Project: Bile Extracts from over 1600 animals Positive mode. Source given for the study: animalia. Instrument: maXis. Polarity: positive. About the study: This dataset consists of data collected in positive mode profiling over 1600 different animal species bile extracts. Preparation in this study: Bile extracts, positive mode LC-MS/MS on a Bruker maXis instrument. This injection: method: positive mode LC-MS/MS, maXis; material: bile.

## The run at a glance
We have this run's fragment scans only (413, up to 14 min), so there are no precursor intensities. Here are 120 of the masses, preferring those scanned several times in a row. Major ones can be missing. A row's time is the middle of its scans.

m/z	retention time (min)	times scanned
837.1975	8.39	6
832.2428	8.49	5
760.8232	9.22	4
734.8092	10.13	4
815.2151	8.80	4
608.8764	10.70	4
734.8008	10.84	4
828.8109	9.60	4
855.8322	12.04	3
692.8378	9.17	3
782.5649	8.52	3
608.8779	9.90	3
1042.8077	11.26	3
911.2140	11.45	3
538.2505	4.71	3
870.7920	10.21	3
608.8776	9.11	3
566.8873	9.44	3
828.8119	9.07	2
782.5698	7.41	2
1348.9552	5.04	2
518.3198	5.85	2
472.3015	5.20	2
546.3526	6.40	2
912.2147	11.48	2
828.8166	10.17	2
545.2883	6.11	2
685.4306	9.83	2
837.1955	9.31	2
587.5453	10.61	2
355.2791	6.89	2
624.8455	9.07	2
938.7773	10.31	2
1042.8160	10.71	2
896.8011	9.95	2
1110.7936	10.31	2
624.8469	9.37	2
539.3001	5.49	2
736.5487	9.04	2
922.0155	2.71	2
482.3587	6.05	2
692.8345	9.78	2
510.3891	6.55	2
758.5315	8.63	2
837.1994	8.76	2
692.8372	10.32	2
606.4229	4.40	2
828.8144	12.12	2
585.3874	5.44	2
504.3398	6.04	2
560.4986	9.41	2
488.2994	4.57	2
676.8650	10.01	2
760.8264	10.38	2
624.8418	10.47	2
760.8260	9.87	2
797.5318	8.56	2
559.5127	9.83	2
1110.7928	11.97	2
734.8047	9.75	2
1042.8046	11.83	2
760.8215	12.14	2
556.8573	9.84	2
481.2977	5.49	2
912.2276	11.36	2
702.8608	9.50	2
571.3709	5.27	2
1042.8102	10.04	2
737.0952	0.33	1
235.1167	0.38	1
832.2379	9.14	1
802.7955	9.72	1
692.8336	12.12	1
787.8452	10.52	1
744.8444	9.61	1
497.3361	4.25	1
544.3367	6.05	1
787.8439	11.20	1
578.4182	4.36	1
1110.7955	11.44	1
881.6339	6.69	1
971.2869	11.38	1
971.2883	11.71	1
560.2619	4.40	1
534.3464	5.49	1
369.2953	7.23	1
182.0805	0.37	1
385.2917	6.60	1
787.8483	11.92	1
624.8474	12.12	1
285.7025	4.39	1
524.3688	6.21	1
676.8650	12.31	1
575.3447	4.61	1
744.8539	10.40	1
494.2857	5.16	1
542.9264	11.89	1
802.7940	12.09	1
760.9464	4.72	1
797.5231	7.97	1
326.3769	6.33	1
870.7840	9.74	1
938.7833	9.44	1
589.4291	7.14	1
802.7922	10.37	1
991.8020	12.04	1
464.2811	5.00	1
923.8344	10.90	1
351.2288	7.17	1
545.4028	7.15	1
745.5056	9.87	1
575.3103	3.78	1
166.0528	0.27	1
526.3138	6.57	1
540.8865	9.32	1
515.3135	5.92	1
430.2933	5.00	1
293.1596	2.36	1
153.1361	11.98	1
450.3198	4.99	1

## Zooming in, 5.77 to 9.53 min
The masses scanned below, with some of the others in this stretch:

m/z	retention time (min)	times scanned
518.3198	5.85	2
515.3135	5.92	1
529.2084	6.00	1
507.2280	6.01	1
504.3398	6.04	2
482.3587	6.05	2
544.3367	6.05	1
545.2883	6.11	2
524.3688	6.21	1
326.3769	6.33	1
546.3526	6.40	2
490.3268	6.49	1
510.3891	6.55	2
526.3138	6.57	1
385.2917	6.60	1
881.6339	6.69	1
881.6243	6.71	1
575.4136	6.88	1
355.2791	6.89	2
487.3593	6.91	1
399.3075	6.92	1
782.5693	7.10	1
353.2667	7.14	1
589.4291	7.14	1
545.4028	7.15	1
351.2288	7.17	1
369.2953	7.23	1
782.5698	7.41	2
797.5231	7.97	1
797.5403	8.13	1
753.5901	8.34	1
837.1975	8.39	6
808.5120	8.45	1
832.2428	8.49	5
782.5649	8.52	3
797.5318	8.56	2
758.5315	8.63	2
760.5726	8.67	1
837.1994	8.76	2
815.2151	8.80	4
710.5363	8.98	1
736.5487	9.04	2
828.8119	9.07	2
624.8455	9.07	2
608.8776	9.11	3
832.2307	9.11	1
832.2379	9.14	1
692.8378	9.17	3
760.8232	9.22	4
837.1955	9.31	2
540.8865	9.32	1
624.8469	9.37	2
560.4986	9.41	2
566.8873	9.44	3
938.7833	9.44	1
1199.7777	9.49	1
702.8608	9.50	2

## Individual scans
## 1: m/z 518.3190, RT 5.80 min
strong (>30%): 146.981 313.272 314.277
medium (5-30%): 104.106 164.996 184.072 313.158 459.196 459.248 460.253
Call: Tentatively the lipid LPC 16:0 (C24H50NO7P, [M+Na]+). Confidence 0.59.
Annotated peaks: 104.106 = C5H14NO+; 146.981 = C2H5NaO4P+; 313.272 = C19H37O3+; 459.248 = C21H41NaO7P+ (loss of C3H9N)

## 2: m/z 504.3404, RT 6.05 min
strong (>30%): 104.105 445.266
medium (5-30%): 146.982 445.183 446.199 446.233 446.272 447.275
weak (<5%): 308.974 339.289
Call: Tentatively the lipid LPC O-16:0 (C24H52NO6P, [M+Na]+). Confidence 0.59.
Annotated peaks: 104.105 = C5H14NO+; 146.982 = C2H5NaO4P+; 445.266 = C21H43NaO6P+ (loss of C3H9N)

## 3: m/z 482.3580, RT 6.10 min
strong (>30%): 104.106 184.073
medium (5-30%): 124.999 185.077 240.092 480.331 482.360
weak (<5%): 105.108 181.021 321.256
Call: Appears at about the same time as scan 2, and the two masses fit one molecule, C24H52NO6P, as [M+Na]+ there and [M+H]+ here. Probably LPC O-16:0, C24H52NO6P, as [M+H]+. Confidence 0.86.
Annotated peaks: 104.106 = C5H14NO+; 124.999 = C2H6O4P+; 184.073 = C5H15NO4P+; 482.360 = C24H53NO6P+ precursor

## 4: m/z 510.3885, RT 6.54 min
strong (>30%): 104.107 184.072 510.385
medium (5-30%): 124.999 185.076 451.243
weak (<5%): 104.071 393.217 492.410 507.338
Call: Probably LPC O-18:0, C26H56NO6P, as [M+H]+. Confidence 0.75.
Annotated peaks: 104.071 = C4H10NO2+; 104.107 = C5H14NO+; 124.999 = C2H6O4P+; 184.072 = C5H15NO4P+; 510.385 = C26H57NO6P+ precursor

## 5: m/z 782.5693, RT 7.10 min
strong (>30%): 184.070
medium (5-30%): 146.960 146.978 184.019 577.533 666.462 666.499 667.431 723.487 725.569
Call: Best ion formula, uncertain: C44H81NO8P+.

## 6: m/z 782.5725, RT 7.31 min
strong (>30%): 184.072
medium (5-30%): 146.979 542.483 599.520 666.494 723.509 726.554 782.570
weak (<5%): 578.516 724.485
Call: Best ion formula, uncertain: C42H82NNaO8P+. Confidence 0.85. Class: Glycerophospholipids. A better scan would help confirm this.
Annotated peaks: 724.485 = C38H72NNaO8P+ (loss of C4H10); 782.570 = C42H82NNaO8P+ precursor

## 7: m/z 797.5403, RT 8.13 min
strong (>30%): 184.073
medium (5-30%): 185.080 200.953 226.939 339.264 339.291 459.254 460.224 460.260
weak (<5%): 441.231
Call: Best ion formula, uncertain: C42H80NNaO9P+. What was isolated is the M+1 isotope of that ion. Confidence 0.67.

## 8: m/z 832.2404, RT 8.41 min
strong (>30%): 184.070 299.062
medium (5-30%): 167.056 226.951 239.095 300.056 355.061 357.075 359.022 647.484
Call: Likely siloxane background ion. A better scan would help confirm this. Confidence 0.93.

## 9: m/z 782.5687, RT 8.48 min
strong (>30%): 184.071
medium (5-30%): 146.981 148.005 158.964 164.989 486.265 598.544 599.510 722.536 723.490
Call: Best ion formula, uncertain: C44H81NO8P+. Confidence 0.89. Class: Glycerophospholipids.
Annotated peaks: 486.265 = C24H41NO7P+; 723.490 = C41H72O8P+ (loss of C3H9N)

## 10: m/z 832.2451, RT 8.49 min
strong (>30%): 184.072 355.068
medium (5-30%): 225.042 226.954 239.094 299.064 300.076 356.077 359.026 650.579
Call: Likely siloxane background ion. A better scan would help confirm this. Confidence 0.93.

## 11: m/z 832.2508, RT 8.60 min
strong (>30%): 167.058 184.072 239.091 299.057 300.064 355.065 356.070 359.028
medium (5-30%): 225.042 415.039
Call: Likely siloxane background ion. A better scan would help confirm this. Confidence 0.93.

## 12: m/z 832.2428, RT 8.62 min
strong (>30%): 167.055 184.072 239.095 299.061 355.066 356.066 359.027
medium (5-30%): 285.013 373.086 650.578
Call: Likely siloxane background ion. A better scan would help confirm this. Confidence 0.93.

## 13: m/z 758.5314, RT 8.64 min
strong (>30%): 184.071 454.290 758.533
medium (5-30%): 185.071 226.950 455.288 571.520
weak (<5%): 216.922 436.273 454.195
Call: Best ion formula, uncertain: C39H78NNaO9P+. Another ion of the same compound would help confirm this. Confidence 0.54.
Annotated peaks: 454.290 = C21H45NO7P+; 455.288 = C23H45NaO5P+; 571.520 = C35H72O3P+; 758.533 = C39H78NNaO9P+ precursor

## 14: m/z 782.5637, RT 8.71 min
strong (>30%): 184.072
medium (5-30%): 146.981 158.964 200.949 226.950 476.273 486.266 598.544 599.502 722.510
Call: Probably PC 36:4, C44H80NO8P, as [M+H]+. Confidence 0.75.
Annotated peaks: 184.072 = C5H15NO4P+; 476.273 = C23H43NO7P+; 599.502 = C39H67O4+; 722.510 = C41H73NO7P+ (loss of C3H8O)

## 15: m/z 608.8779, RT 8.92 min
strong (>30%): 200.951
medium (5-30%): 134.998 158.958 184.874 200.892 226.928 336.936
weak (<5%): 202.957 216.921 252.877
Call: Likely inorganic or metal-containing ion. Confidence 0.80.

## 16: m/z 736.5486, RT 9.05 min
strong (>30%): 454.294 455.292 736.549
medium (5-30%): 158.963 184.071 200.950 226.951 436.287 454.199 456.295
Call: Likely formula C44H75NO6 ([M+Na]+, ion C44H75NNaO6+). A better scan would help confirm this. Confidence 0.75.
Ranked candidates for C44H75NO6 [M+Na]+: CCCCCCCCC=CCCCCCCCC(=O)OC1CCC2(C)C(CCC3C2CC(O)C2(C)C(C(C)CCC(=O)NCC(=O)O)CCC32)C1 (in silico): 10%; CCCCCCCCC=CCCCCCCCC(=O)OC1CC2CC(O)CCC2(C)C2CCC3(C)C(C(C)CCC(=O)NCC(=O)O)CCC3C12 (in silico): 3%; something else: 87%

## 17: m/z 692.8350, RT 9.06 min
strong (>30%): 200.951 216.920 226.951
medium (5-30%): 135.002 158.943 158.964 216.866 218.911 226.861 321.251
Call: Likely inorganic or metal-containing ion. Confidence 0.80.

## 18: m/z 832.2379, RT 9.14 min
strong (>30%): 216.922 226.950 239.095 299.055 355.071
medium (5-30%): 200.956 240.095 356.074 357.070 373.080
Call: Likely siloxane background ion. A better scan would help confirm this. Confidence 0.93.

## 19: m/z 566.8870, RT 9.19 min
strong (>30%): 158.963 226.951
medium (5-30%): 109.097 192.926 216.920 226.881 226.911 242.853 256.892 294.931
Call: Likely salt cluster ion. Confidence 0.57.

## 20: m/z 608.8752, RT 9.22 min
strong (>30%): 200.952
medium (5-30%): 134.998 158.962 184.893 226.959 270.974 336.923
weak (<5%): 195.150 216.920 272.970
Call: Likely inorganic or metal-containing ion. Confidence 0.80.

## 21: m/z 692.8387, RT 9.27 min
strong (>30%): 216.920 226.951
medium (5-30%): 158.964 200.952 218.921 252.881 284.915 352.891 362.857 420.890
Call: Likely inorganic or metal-containing ion. Confidence 0.80.

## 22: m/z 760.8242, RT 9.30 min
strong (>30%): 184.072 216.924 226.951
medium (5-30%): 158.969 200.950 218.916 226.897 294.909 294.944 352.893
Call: Probably not a sample metabolite as such: salt cluster ion, C10H10O20ClNa12+. Confidence 0.53.

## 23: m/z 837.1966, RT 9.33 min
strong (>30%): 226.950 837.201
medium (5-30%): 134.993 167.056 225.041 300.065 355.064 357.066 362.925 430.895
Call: Best ion formula, uncertain: C42H38NaO17+. Another ion of the same compound would help confirm this.

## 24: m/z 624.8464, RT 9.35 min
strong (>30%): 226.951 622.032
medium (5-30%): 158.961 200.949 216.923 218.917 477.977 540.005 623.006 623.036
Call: Likely inorganic or metal-containing ion. A better scan would help confirm this. Confidence 0.78.

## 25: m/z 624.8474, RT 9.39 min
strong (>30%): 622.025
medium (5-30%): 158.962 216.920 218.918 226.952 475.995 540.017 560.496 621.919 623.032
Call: Likely inorganic or metal-containing ion. A better scan would help confirm this. Confidence 0.78.

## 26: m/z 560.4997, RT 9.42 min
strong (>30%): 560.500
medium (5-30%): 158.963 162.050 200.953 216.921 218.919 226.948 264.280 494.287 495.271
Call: Likely inorganic or metal-containing ion. A better scan would help confirm this. Confidence 0.78.

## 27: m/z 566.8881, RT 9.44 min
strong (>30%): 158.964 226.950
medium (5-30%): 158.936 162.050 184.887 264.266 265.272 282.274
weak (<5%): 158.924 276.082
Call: Likely salt cluster ion. A better scan would help confirm this. Confidence 0.78.

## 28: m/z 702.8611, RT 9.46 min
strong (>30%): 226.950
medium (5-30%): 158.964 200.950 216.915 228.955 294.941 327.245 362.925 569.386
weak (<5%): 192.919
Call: Likely salt cluster ion. A better scan would help confirm this. Confidence 0.80.

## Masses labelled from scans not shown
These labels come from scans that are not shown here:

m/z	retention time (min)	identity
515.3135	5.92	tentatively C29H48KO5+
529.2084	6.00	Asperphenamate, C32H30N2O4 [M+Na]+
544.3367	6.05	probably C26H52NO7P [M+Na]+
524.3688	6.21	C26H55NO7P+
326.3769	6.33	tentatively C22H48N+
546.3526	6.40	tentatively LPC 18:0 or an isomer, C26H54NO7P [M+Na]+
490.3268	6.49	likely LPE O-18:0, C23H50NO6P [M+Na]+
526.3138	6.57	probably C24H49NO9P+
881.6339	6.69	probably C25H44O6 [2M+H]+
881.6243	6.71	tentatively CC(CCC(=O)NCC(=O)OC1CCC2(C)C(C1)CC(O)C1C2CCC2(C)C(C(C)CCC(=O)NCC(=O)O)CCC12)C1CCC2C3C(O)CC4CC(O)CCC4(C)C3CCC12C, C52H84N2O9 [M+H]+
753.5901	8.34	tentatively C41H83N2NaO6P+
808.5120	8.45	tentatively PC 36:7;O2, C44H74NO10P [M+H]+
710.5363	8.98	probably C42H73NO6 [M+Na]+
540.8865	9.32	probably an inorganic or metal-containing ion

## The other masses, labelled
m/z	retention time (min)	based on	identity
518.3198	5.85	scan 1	tentatively LPC 16:0, C24H50NO7P [M+Na]+
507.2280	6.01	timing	probably [M+H]+ of the molecule that gives 529.2084 (Asperphenamate)
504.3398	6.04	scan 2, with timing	probably [M+Na]+ of the molecule that gives 482.3587 (likely LPC O-16:0)
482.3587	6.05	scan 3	likely LPC O-16:0, C24H52NO6P [M+H]+
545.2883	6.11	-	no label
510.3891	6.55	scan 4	likely LPC O-18:0, C26H56NO6P [M+H]+
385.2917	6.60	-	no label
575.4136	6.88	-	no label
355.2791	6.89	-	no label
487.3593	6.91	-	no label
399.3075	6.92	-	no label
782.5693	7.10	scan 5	tentatively C44H81NO8P+
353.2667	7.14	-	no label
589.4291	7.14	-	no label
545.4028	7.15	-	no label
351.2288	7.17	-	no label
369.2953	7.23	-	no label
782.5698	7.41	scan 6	tentatively C42H82NNaO8P+
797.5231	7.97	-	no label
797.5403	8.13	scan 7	perhaps an isotope peak of C42H80NNaO9P+
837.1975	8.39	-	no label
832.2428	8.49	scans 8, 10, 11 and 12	probably a siloxane background ion
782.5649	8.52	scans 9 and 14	likely PC 36:4, C44H80NO8P [M+H]+
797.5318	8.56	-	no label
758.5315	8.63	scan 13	tentatively C39H78NNaO9P+
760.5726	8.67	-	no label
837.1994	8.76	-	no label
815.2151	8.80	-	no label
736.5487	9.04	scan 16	probably C44H75NO6 [M+Na]+
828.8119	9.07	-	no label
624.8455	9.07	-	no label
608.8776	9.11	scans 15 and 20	probably an inorganic or metal-containing ion
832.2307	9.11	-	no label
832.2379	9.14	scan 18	probably a siloxane background ion
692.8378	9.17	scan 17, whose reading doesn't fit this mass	no label
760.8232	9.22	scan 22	probably a salt cluster ion
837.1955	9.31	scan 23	tentatively C42H38NaO17+
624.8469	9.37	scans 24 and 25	probably an inorganic or metal-containing ion
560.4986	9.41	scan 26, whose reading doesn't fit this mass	no label
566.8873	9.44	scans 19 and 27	probably a salt cluster ion
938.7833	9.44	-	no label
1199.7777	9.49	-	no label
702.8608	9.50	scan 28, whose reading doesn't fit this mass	no label

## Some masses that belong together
- At 6.00 min, 2 masses probably come from one molecule, Asperphenamate (C32H30N2O4): 529.2084 [M+Na]+ and 507.2280 [M+H]+.
- At 6.05 min, 2 masses probably come from one molecule, likely LPC O-16:0 (C24H52NO6P): 482.3587 [M+H]+ and 504.3398 [M+Na]+.